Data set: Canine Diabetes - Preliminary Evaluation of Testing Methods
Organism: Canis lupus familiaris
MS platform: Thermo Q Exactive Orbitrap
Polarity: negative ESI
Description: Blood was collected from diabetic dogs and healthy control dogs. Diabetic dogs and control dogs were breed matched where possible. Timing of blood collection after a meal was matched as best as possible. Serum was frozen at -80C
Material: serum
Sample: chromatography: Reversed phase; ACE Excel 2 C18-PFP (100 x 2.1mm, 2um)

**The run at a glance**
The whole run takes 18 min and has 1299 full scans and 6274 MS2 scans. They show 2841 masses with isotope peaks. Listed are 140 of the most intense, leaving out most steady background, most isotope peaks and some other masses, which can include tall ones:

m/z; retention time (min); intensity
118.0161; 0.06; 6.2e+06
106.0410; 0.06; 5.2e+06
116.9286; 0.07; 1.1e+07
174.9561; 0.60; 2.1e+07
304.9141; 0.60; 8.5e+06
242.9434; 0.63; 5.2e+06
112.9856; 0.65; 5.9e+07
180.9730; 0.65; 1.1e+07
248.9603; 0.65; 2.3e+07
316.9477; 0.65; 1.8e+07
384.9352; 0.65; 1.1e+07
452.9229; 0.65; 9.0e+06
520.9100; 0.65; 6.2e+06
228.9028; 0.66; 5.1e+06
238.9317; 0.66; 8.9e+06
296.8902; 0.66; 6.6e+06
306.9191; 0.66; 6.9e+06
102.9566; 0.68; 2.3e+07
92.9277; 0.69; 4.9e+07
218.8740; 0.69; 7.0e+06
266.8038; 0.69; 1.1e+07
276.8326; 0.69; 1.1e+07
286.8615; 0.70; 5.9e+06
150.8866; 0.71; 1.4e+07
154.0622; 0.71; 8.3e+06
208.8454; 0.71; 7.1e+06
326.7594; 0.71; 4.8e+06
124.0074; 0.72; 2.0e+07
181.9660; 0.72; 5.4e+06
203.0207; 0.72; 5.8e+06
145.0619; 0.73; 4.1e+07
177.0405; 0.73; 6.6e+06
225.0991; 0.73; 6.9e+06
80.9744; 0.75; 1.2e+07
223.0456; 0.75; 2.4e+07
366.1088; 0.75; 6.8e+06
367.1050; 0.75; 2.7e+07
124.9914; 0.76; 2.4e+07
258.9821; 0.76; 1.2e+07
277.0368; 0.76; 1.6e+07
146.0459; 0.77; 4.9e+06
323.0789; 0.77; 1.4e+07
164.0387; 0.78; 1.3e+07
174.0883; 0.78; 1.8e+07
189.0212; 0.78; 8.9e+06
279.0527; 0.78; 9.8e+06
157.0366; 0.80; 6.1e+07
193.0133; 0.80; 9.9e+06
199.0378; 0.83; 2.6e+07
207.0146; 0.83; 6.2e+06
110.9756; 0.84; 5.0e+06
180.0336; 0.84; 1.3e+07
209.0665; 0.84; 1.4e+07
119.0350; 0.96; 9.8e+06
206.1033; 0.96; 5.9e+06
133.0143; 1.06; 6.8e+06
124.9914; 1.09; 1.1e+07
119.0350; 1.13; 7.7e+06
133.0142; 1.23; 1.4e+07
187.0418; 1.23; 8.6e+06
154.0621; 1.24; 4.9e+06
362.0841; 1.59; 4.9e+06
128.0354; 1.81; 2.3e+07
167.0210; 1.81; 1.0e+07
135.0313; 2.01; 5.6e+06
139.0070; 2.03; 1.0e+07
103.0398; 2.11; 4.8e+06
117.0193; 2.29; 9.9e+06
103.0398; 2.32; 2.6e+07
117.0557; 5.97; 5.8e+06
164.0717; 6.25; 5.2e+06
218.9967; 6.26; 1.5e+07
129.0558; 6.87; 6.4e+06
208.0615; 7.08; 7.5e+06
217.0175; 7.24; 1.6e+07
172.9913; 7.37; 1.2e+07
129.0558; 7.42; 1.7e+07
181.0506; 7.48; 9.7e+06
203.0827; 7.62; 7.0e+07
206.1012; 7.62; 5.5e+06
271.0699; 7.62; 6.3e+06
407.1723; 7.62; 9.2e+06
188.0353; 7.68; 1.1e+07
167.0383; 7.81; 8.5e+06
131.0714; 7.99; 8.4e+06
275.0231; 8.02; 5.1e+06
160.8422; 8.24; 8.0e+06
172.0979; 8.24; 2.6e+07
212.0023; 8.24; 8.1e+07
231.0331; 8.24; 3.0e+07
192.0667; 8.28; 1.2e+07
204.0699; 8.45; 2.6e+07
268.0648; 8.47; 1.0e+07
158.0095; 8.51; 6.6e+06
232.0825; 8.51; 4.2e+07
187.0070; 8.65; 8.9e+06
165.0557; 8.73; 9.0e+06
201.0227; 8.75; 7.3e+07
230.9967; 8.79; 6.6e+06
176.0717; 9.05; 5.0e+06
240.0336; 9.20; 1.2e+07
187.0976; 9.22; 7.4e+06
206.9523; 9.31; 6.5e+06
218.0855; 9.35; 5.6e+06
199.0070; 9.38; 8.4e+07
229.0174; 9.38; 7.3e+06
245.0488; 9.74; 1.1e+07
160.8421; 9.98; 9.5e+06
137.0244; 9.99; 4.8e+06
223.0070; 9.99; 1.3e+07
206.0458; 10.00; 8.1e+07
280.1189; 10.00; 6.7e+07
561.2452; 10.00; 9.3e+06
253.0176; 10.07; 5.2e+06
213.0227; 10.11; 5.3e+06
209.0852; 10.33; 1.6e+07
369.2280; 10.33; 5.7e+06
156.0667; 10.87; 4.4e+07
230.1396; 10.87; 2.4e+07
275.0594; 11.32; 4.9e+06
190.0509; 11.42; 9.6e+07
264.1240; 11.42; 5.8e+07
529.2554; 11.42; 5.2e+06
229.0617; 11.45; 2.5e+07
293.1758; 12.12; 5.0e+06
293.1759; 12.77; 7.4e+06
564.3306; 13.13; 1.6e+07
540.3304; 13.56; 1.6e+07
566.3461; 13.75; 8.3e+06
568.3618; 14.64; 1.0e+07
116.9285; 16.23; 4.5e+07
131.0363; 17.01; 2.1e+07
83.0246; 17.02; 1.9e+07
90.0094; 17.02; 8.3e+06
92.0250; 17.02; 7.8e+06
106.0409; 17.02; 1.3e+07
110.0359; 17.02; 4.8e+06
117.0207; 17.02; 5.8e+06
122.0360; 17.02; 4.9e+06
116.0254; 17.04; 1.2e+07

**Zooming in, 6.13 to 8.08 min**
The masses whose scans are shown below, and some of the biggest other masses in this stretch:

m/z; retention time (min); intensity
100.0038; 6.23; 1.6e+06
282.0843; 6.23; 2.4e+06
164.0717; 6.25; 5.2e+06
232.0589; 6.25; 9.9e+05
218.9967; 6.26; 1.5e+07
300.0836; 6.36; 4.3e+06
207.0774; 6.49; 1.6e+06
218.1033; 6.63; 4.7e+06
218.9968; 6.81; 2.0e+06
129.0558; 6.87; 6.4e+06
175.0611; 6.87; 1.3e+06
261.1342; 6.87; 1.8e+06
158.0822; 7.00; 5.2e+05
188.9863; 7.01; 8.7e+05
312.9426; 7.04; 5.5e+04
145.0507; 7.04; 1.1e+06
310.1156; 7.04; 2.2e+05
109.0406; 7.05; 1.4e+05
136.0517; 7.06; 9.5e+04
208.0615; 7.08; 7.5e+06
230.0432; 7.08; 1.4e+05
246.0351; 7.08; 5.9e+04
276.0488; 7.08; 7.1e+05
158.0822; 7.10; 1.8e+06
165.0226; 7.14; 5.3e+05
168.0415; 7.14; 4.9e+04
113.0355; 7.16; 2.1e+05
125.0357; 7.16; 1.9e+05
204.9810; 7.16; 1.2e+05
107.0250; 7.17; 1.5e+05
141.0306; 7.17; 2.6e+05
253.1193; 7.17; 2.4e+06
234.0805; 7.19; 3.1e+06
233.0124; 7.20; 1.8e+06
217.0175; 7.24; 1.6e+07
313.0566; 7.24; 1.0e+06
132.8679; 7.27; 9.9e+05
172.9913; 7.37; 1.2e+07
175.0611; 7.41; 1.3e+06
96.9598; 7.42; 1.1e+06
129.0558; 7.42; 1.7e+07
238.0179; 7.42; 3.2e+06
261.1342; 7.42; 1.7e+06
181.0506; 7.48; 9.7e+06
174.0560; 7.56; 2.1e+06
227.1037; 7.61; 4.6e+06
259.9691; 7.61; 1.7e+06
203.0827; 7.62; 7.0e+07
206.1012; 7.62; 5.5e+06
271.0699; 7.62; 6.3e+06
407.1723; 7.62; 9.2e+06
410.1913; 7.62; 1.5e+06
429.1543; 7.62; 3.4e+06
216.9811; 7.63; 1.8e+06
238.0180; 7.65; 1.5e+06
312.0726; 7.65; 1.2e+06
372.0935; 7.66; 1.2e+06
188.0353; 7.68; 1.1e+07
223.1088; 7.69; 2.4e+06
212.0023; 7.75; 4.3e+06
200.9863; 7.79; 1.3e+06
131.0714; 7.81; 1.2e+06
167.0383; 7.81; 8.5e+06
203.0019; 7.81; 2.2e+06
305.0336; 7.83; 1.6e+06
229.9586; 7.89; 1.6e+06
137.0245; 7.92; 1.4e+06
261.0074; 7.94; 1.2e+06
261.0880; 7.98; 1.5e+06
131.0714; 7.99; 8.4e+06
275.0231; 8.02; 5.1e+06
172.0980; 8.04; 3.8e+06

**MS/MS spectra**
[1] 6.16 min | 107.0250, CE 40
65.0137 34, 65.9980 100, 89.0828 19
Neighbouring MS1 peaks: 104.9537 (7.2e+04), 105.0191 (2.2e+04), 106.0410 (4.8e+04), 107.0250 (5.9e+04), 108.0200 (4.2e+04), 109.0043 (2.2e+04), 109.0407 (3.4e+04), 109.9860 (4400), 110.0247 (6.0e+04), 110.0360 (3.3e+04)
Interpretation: Likely formula C5H4N2O ([M-H]-, ion C5H3N2O-). This scan alone may not settle the call. Confidence 0.88.
Possible structures for C5H4N2O [M-H]- (probability):
  5-Methylisoxazole-3-carbonitrile, Cc1cc(C#N)no1 (0.11)
  other (0.89)
Annotated peaks:
  m/z 65.0137 C3HN2- (loss of C2H2O)
  m/z 65.9980 C3NO- (loss of C2H3N)

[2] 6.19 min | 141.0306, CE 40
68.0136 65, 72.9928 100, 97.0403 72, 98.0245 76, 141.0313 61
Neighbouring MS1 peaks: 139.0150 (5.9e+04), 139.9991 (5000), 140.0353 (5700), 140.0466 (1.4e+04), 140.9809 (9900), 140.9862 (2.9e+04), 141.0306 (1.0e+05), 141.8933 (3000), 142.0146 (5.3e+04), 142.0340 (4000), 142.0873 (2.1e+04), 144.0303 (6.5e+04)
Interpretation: Ion formula C5H5N2O3-; adduct and structure open. Confidence 1.00.
Annotated peaks:
  m/z 68.0136 C3H2NO- (loss of C2H3NO2)
  m/z 72.9928 C2HO3- (loss of C3H4N2)
  m/z 97.0403 C4H5N2O- (loss of CO2)
  m/z 98.0245 C4H4NO2- (loss of HNCO)
  m/z 141.0313 C5H5N2O3- precursor

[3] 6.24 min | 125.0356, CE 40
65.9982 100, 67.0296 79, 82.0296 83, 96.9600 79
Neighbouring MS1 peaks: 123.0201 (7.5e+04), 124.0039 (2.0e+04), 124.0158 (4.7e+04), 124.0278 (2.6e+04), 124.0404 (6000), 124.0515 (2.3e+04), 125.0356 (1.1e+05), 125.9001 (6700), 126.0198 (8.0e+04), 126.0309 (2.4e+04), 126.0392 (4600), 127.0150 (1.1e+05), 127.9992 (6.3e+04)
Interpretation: Ion formula C5H5N2O2-; adduct and structure open. This scan alone may not settle the call. Confidence 0.95.
Annotated peaks:
  m/z 65.9982 C3NO- (loss of C2H5NO)
  m/z 67.0296 C3H3N2- (loss of C2H2O2)
  m/z 82.0296 C4H4NO- (loss of HNCO)

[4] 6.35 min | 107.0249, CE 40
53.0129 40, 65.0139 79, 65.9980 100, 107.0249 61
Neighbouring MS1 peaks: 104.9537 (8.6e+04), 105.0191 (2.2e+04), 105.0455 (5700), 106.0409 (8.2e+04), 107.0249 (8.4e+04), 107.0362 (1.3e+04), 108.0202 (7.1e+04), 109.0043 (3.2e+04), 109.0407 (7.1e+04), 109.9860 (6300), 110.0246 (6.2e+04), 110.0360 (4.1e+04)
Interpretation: Likely formula C5H4N2O ([M-H]-, ion C5H3N2O-). Confidence 0.92.
Possible structures for C5H4N2O [M-H]- (probability):
  5-Methylisoxazole-3-carbonitrile, Cc1cc(C#N)no1 (0.13)
  other (0.87)
Annotated peaks:
  m/z 65.0139 C3HN2- (loss of C2H2O)
  m/z 65.9980 C3NO- (loss of C2H3N)
  m/z 107.0249 C5H3N2O- precursor

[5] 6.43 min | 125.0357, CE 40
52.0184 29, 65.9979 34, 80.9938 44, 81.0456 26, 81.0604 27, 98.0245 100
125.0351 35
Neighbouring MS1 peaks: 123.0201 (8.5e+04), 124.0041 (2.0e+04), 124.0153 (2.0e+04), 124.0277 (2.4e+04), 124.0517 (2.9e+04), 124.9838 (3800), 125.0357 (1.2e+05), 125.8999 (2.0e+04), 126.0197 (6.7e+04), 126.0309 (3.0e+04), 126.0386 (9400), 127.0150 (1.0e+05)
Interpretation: Likely formula C5H6N2O2 ([M-H]-, ion C5H5N2O2-). Confidence 0.86.
Annotated peaks:
  m/z 52.0184 C3H2N- (loss of C2H3NO2)
  m/z 65.9979 C3NO- (loss of C2H5NO)
  m/z 81.0456 C4H5N2- (loss of CO2)
  m/z 98.0245 C4H4NO2- (loss of HCN)
  m/z 125.0351 C5H5N2O2- precursor

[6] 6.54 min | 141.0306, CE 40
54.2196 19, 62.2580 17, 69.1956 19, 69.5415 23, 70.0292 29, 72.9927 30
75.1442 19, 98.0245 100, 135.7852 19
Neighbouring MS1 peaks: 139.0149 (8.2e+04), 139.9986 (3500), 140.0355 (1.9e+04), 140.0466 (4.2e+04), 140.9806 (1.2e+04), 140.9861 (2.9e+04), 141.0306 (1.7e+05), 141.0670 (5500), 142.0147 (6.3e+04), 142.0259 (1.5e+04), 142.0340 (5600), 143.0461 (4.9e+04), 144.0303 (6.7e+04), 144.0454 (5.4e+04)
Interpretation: Ion formula C5H5N2O3-; adduct and structure open. Confidence 1.00.
Annotated peaks:
  m/z 70.0292 C3H4NO- (loss of C2HNO2)
  m/z 72.9927 C2HO3- (loss of C3H4N2)
  m/z 98.0245 C4H4NO2- (loss of HNCO)

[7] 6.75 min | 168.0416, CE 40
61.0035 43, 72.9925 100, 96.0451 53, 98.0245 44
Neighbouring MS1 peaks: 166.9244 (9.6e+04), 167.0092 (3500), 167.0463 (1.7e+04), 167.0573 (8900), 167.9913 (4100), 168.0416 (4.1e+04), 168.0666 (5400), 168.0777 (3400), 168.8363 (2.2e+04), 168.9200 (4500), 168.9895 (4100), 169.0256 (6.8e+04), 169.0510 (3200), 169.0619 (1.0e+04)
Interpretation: Tentative composition C6H6N3O3-. This scan alone may not settle the call. Confidence 0.87.
Annotated peaks:
  m/z 72.9925 C2HO3- (loss of C4H5N3)
  m/z 96.0451 C5H6NO- (loss of CN2O2)
  m/z 98.0245 C4H4NO2- (loss of C2H2N2O)

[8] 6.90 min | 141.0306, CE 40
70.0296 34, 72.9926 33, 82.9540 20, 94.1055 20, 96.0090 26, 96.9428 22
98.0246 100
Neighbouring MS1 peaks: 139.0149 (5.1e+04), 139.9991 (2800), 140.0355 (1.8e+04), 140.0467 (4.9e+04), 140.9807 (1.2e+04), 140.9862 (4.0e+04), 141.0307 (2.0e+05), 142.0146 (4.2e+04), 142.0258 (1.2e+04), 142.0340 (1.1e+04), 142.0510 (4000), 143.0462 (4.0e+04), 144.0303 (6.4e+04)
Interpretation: Ion formula C5H5N2O3-; adduct and structure open. Confidence 1.00.
Annotated peaks:
  m/z 70.0296 C3H4NO- (loss of C2HNO2)
  m/z 72.9926 C2HO3- (loss of C3H4N2)
  m/z 96.0090 C4H2NO2- (loss of CH3NO)
  m/z 98.0246 C4H4NO2- (loss of HNCO)

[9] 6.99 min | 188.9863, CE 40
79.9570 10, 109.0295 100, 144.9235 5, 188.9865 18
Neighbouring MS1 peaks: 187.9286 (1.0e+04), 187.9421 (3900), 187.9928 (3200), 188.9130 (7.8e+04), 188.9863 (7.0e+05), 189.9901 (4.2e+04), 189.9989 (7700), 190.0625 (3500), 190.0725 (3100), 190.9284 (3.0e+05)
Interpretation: Likely formula C6H6O5S ([M-H]-, ion C6H5O5S-). Confidence 0.81.
Possible structures for C6H6O5S [M-H]- (probability):
  Quinol sulfate, O=S(=O)(O)Oc1ccc(O)cc1 (0.10)
  2-hydroperoxybenzenesulfonic acid, O=S(=O)(O)c1ccccc1OO (0.04)
  Dobesilic acid, O=S(=O)(O)c1cc(O)ccc1O (0.03)
  2,6-dioxocyclohex-3-ene-1-sulfonic acid, O=C1C=CCC(=O)C1S(=O)(=O)O (0.03)
  other (0.80)
Annotated peaks:
  m/z 109.0295 C6H5O2- (loss of SO3)
  m/z 188.9865 C6H5O5S- precursor

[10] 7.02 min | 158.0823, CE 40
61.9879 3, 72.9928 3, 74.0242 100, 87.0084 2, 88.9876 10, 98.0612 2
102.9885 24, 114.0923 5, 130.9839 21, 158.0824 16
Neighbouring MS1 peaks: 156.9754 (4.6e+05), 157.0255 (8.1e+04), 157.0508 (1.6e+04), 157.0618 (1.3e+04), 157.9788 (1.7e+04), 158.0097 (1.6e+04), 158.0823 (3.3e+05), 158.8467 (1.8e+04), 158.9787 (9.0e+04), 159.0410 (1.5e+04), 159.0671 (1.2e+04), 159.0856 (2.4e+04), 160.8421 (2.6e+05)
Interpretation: Likely formula C7H13NO3 ([M-H]-, ion C7H12NO3-). Confidence 0.97. Likely class: Carboxylic acids and derivatives.
Possible structures for C7H13NO3 [M-H]- (probability):
  Gly-C5:0, CCCCC(=O)NCC(=O)O (0.17)
  2-methylbutyrylglycine, CCC(C)C(=O)NCC(=O)O (0.11)
  Isovalerylglycine, CC(C)CC(=O)NCC(=O)O (0.07)
  other (0.65)
Annotated peaks:
  m/z 74.0242 C2H4NO2- (loss of C5H8O)
  m/z 114.0923 C6H12NO- (loss of CO2)
  m/z 158.0824 C7H12NO3- precursor

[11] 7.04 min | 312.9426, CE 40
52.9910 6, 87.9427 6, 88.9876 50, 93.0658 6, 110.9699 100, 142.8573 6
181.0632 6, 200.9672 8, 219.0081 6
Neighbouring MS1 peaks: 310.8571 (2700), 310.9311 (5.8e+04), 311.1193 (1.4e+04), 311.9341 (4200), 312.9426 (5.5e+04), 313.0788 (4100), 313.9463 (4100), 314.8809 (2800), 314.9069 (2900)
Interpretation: Likely inorganic or metal-containing ion. Confidence 0.80.

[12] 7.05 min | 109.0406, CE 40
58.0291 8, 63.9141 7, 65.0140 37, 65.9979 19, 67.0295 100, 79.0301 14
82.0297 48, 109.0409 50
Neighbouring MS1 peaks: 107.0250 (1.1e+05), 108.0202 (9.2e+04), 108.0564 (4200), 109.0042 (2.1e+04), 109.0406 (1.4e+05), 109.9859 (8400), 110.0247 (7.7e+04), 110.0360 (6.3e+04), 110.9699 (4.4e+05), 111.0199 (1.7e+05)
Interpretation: Likely formula C5H6N2O ([M-H]-, ion C5H5N2O-). Confidence 0.98.
Possible structures for C5H6N2O [M-H]- (probability):
  N-[(Z)-2-cyanoethenyl]acetamide, CC(=O)NC=CC#N (0.26)
  N-(1-cyanoethenyl)acetamide, C=C(C#N)NC(C)=O (0.08)
  1-acetylaziridine-2-carbonitrile, CC(=O)N1CC1C#N (0.04)
  2-(2,5-dihydro-1,2-oxazol-3-yl)acetonitrile, N#CCC1=CCON1 (0.03)
  other (0.59)
Annotated peaks:
  m/z 65.0140 C3HN2- (loss of C2H4O)
  m/z 65.9979 C3NO- (loss of C2H5N)
  m/z 67.0295 C3H3N2- (loss of C2H2O)
  m/z 79.0301 C4H3N2- (loss of CH2O)
  m/z 82.0297 C4H4NO- (loss of HCN)
  m/z 109.0409 C5H5N2O- precursor

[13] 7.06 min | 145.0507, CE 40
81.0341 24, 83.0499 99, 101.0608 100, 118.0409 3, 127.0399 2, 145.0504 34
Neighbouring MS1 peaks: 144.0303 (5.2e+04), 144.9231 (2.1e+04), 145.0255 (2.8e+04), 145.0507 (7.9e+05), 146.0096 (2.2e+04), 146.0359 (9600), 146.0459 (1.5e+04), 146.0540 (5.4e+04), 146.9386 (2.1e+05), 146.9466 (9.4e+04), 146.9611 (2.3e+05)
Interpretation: Ion formula C6H9O4-; adduct and structure open. Confidence 1.00. Likely class: Fatty Acyls.
Annotated peaks:
  m/z 81.0341 C5H5O- (loss of CH2O2 + H2O)
  m/z 83.0499 C5H7O- (loss of CH2O3)
  m/z 101.0608 C5H9O2- (loss of CO2)
  m/z 145.0504 C6H9O4- precursor

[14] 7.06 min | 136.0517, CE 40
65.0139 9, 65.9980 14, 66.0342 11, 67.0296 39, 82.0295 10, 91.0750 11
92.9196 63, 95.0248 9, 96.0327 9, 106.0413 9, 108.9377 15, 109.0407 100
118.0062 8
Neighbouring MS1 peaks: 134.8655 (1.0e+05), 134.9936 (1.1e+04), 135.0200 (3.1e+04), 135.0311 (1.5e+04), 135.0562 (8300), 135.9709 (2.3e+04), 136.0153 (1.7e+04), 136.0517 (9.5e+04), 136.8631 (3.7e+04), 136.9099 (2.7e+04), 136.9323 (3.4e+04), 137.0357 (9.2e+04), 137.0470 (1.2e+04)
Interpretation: Ion formula C6H6N3O-; adduct and structure open. Confidence 0.96.
Annotated peaks:
  m/z 65.0139 C3HN2- (loss of C3H5NO)
  m/z 65.9980 C3NO- (loss of C3H6N2)
  m/z 66.0342 C4H4N- (loss of C2H2N2O)
  m/z 67.0296 C3H3N2- (loss of C3H3NO)
  m/z 82.0295 C4H4NO- (loss of C2H2N2)
  m/z 95.0248 C4H3N2O- (loss of C2H3N)
  m/z 106.0413 C5H4N3- (loss of CH2O)
  m/z 109.0407 C5H5N2O- (loss of HCN)

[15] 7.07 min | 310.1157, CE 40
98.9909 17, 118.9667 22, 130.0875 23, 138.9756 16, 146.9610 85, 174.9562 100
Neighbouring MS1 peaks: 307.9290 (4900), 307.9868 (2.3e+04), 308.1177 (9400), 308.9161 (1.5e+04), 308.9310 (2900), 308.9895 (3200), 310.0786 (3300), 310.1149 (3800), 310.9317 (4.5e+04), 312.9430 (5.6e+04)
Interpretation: Ion formula C12H16N5O5-; adduct and structure open. This scan alone may not settle the call. Much of the strong signal is not assigned to this ion.

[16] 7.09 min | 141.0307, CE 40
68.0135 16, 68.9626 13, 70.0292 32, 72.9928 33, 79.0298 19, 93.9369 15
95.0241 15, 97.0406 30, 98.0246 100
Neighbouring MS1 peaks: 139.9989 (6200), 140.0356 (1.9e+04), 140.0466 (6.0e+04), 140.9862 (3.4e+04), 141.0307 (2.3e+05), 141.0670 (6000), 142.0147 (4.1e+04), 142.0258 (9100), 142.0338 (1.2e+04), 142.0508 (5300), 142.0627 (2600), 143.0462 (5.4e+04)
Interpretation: Ion formula C5H5N2O3-; adduct and structure open. Confidence 1.00.
Annotated peaks:
  m/z 68.0135 C3H2NO- (loss of C2H3NO2)
  m/z 70.0292 C3H4NO- (loss of C2HNO2)
  m/z 72.9928 C2HO3- (loss of C3H4N2)
  m/z 79.0298 C4H3N2- (loss of CH2O3)
  m/z 97.0406 C4H5N2O- (loss of CO2)
  m/z 98.0246 C4H4NO2- (loss of HNCO)

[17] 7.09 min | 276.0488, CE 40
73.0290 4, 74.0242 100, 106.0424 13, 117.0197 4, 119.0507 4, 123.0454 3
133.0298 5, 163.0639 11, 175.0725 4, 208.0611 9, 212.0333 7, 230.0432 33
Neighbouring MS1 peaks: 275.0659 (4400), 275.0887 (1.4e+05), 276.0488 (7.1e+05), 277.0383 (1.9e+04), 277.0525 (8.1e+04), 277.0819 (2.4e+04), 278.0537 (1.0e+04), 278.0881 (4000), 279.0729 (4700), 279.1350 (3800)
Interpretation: Ion formula C11H11NNaO6-; adduct and structure open. Another ion of the same compound would help confirm this. Confidence 0.93.
Annotated peaks:
  m/z 74.0242 C2H4NO2-
  m/z 106.0424 C7H6O-•
  m/z 133.0298 C8H5O2- (loss of C3H6NNaO4)
  m/z 163.0639 C9H9NO2-•
  m/z 208.0611 C10H10NO4- (loss of CHNaO2)
  m/z 212.0333 C10H7NNaO3- (loss of CH2O2 + H2O)
  m/z 230.0432 C10H9NNaO4- (loss of CH2O2)

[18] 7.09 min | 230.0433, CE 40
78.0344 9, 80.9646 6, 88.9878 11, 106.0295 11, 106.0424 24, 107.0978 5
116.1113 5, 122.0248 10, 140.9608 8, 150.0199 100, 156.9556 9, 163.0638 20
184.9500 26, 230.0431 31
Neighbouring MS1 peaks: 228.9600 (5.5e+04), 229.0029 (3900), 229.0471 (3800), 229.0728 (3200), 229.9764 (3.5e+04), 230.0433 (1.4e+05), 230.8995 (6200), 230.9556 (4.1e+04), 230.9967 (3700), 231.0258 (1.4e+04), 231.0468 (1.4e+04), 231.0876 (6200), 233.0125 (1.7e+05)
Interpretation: Appears at about the same time as scan 17, whose fragments include this mass, so it may be a piece formed before the scan. Going by this scan only: Ion formula C10H9NNaO4-; adduct and structure open. Another ion of the same compound would help confirm this. Confidence 0.93.
Annotated peaks:
  m/z 78.0344 C5H4N- (loss of C5H5NaO4)
  m/z 88.9878 C2HO4- (loss of C8H8NNa)
  m/z 106.0295 C6H4NO- (loss of C4H5NaO3)
  m/z 106.0424 C7H6O-•
  m/z 122.0248 C6H4NO2- (loss of C4H5NaO2)
  m/z 150.0199 C7H4NO3- (loss of C3H5NaO)
  m/z 163.0638 C9H9NO2-•
  m/z 230.0431 C10H9NNaO4- precursor

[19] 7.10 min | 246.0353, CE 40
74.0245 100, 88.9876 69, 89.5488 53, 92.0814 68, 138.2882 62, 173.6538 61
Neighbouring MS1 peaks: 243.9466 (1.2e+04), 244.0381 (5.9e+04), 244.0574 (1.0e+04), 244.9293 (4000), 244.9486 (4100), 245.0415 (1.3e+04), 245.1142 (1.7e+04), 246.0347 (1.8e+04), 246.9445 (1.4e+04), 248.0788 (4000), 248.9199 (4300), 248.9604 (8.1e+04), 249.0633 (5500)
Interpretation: Tentative composition C8H9FN3O3S-. Much of the strong signal is not assigned to this ion.

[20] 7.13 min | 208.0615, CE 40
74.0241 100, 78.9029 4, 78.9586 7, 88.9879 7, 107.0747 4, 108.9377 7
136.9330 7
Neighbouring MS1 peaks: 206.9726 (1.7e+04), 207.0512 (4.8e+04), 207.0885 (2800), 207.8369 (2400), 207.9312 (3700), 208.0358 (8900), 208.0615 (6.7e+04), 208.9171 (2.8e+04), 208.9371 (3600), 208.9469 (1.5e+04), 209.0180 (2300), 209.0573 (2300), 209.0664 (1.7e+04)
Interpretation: [M-H]- of C10H11NO4; best candidate, uncertain: 4-Hydroxyphenylacetylglycine, O=C(O)CNC(=O)Cc1ccc(O)cc1. Confidence 0.53.
Possible structures for C10H11NO4 [M-H]- (probability):
  4-Hydroxyphenylacetylglycine, O=C(O)CNC(=O)Cc1ccc(O)cc1 (0.53)
  2-[(2-hydroxy-2-phenylacetyl)amino]acetic acid, O=C(O)CNC(=O)C(O)c1ccccc1 (0.08)
  other (0.39)
Annotated peaks:
  m/z 74.0241 C2H4NO2- (loss of C8H6O2)
  m/z 88.9879 C2HO4- (loss of C8H9N)

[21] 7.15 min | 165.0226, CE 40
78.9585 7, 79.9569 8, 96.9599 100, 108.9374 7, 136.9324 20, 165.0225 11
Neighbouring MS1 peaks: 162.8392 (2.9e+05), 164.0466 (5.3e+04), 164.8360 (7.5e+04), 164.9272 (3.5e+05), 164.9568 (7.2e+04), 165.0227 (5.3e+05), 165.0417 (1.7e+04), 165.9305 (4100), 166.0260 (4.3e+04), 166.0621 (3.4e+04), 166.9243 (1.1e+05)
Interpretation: Likely formula C5H10O4S ([M-H]-, ion C5H9O4S-). Confidence 0.98. Likely class: Organic sulfuric acids and derivatives.
Possible structures for C5H10O4S [M-H]- (probability):
  3-methylbut-3-enyl hydrogen sulfate, C=C(C)CCOS(=O)(=O)O (in silico) (0.08)
  pent-3-enyl hydrogen sulfate, CC=CCCOS(=O)(=O)O (in silico) (0.05)
  other (0.87)
Annotated peaks:
  m/z 96.9599 HO4S- (loss of C5H8)
  m/z 165.0225 C5H9O4S- precursor

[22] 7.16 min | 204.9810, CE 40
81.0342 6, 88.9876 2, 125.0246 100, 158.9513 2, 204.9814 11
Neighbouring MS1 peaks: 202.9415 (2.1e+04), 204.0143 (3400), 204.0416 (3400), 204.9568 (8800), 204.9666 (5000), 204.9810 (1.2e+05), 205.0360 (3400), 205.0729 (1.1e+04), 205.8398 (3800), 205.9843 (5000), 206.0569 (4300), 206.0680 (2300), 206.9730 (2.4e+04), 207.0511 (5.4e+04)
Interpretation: Likely formula C6H6O6S ([M-H]-, ion C6H5O6S-). Confidence 0.72.
Annotated peaks:
  m/z 81.0342 C5H5O- (loss of CO5S)
  m/z 125.0246 C6H5O3- (loss of SO3)
  m/z 204.9814 C6H5O6S- precursor

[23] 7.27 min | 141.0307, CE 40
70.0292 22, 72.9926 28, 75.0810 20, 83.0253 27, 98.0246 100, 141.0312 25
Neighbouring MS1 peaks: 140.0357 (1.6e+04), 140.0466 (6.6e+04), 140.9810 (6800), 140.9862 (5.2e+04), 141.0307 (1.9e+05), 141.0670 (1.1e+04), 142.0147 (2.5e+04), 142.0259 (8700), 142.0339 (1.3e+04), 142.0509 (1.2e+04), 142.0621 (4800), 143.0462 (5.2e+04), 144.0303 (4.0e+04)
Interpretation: Ion formula C5H5N2O3-; adduct and structure open. Confidence 0.99.
Annotated peaks:
  m/z 70.0292 C3H4NO- (loss of C2HNO2)
  m/z 72.9926 C2HO3- (loss of C3H4N2)
  m/z 83.0253 C3H3N2O- (loss of C2H2O2)
  m/z 98.0246 C4H4NO2- (loss of HNCO)
  m/z 141.0312 C5H5N2O3- precursor

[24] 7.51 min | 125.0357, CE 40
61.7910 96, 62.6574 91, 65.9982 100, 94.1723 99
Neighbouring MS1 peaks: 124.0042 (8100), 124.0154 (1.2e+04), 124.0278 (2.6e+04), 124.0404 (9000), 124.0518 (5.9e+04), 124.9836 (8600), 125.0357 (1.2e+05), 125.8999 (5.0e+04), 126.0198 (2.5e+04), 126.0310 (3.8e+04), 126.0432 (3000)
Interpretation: Ion formula C5H5N2O2-; adduct and structure open. This scan alone may not settle the call. Much of the strong signal is not assigned to this ion.

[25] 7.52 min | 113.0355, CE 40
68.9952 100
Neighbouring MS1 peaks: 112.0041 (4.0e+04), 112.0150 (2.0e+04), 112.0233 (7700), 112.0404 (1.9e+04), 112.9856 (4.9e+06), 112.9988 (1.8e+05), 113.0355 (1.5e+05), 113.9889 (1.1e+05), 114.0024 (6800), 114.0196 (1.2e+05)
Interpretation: Tentative composition C4H5N2O2-. This scan alone may not settle the call. Much of the strong signal is not assigned to this ion. The spectrum may be mixed.

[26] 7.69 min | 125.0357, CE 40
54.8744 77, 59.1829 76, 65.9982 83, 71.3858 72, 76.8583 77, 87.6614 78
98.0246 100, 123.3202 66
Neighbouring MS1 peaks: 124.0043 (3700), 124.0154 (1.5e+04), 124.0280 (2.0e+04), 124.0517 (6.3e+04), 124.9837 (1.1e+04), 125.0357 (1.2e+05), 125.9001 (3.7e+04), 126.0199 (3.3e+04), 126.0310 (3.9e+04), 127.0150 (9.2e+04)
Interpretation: Likely formula C5H6N2O2 ([M-H]-, ion C5H5N2O2-). Much of the strong signal is not assigned to this ion.

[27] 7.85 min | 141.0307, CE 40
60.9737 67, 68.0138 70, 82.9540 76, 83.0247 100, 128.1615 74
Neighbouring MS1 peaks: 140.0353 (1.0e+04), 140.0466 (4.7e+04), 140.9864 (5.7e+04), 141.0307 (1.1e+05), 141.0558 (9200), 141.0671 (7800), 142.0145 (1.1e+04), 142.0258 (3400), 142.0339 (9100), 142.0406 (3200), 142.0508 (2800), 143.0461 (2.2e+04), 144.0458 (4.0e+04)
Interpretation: Ion formula C5H5N2O3-; adduct and structure open. Much of the strong signal is not assigned to this ion.

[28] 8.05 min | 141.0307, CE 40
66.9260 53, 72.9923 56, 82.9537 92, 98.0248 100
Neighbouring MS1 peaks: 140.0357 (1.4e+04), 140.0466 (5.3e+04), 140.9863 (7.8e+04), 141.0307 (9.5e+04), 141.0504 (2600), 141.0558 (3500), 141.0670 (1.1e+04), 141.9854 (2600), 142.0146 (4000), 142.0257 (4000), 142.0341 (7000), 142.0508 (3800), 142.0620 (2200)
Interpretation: Ion formula C5H5N2O3-; adduct and structure open. Confidence 1.00.
Annotated peaks:
  m/z 72.9923 C2HO3- (loss of C3H4N2)
  m/z 98.0248 C4H4NO2- (loss of HNCO)

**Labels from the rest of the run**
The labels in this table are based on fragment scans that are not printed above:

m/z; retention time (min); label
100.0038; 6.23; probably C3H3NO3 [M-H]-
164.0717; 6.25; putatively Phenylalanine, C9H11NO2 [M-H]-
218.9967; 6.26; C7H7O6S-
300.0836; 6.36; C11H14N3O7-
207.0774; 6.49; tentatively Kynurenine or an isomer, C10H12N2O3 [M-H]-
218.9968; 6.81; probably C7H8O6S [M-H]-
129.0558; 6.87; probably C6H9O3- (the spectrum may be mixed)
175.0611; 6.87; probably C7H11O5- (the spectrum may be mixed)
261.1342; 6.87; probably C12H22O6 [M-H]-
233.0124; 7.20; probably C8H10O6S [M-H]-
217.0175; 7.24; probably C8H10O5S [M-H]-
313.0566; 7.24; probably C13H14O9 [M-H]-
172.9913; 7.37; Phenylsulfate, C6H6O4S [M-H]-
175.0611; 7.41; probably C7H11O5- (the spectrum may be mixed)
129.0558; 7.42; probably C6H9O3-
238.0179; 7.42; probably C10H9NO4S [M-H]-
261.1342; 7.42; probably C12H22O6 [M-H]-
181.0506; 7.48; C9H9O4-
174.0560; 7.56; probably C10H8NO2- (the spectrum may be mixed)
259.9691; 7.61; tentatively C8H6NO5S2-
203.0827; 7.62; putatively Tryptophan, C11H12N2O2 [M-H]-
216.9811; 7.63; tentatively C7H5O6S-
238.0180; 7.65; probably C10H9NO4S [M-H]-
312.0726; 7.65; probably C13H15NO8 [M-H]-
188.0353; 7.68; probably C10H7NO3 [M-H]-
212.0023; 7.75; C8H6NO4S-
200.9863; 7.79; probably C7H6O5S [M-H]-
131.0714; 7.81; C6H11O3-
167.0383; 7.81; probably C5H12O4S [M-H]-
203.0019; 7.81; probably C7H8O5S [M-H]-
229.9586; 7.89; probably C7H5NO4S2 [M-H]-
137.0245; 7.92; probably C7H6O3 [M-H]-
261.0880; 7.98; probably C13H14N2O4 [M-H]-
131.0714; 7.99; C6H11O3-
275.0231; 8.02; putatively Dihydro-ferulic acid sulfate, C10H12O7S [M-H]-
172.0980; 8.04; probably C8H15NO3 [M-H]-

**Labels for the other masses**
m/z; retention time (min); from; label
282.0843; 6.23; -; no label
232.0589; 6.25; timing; probably [M-H+HCOONa]- of the molecule that gives 164.0717 (putatively Phenylalanine)
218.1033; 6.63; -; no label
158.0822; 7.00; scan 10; probably C7H13NO3 [M-H]-
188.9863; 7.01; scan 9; probably C6H6O5S [M-H]-
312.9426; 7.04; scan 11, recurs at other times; probably an inorganic or metal-containing ion (perhaps background, or a peak's tail)
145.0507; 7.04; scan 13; C6H9O4-
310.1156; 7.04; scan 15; probably C12H16N5O5- (the spectrum may be mixed)
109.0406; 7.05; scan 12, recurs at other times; probably C5H6N2O [M-H]- (perhaps background, or a peak's tail)
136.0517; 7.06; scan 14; C6H6N3O-
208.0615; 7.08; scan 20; tentatively 4-Hydroxyphenylacetylglycine, C10H11NO4 [M-H]-
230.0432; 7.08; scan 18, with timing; probably [M+Na-2H]- of the molecule that gives 208.0615 (tentatively 4-Hydroxyphenylacetylglycine)
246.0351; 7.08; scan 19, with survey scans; probably an isotope peak of 244.0380, and not the ion that its scan alone suggests
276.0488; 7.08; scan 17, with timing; probably [M-H+HCOONa]- of the molecule that gives 208.0615 (tentatively 4-Hydroxyphenylacetylglycine)
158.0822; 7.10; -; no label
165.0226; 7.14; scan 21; probably C5H10O4S [M-H]-
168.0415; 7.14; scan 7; tentatively C6H6N3O3-
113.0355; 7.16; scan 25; tentatively C4H5N2O2- (the spectrum may be mixed)
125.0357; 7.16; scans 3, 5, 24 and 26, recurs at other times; probably C5H6N2O2 [M-H]- (perhaps background, or a peak's tail)
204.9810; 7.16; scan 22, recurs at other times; probably C6H6O6S [M-H]- (perhaps background, or a peak's tail)
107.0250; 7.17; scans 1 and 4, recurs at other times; probably C5H4N2O [M-H]- (perhaps background, or a peak's tail)
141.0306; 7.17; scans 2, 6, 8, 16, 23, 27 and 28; C5H5N2O3-
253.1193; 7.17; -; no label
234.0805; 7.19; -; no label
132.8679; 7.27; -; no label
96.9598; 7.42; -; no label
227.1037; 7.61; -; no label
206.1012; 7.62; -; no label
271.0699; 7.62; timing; probably [M-H+HCOONa]- of the molecule that gives 203.0827 (putatively Tryptophan)
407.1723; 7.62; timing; probably [2M-H]- of the molecule that gives 203.0827 (putatively Tryptophan)
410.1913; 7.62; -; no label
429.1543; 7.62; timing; probably [2M+Na-2H]- of the molecule that gives 203.0827 (putatively Tryptophan)
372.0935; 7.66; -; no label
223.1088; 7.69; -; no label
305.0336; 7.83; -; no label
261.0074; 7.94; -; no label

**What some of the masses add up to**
- At 6.25 min, 2 masses probably come from one molecule, putatively Phenylalanine (C9H11NO2): 164.0717 [M-H]- and 232.0589 [M-H+HCOONa]-.
- At 7.08 min, 3 masses probably come from one molecule, tentatively 4-Hydroxyphenylacetylglycine (C10H11NO4): 208.0615 [M-H]-, 230.0432 [M+Na-2H]- and 276.0488 [M-H+HCOONa]-.
- At 7.62 min, 4 masses probably come from one molecule, putatively Tryptophan (C11H12N2O2): 203.0827 [M-H]-, 271.0699 [M-H+HCOONa]-, 407.1723 [2M-H]- and 429.1543 [2M+Na-2H]-.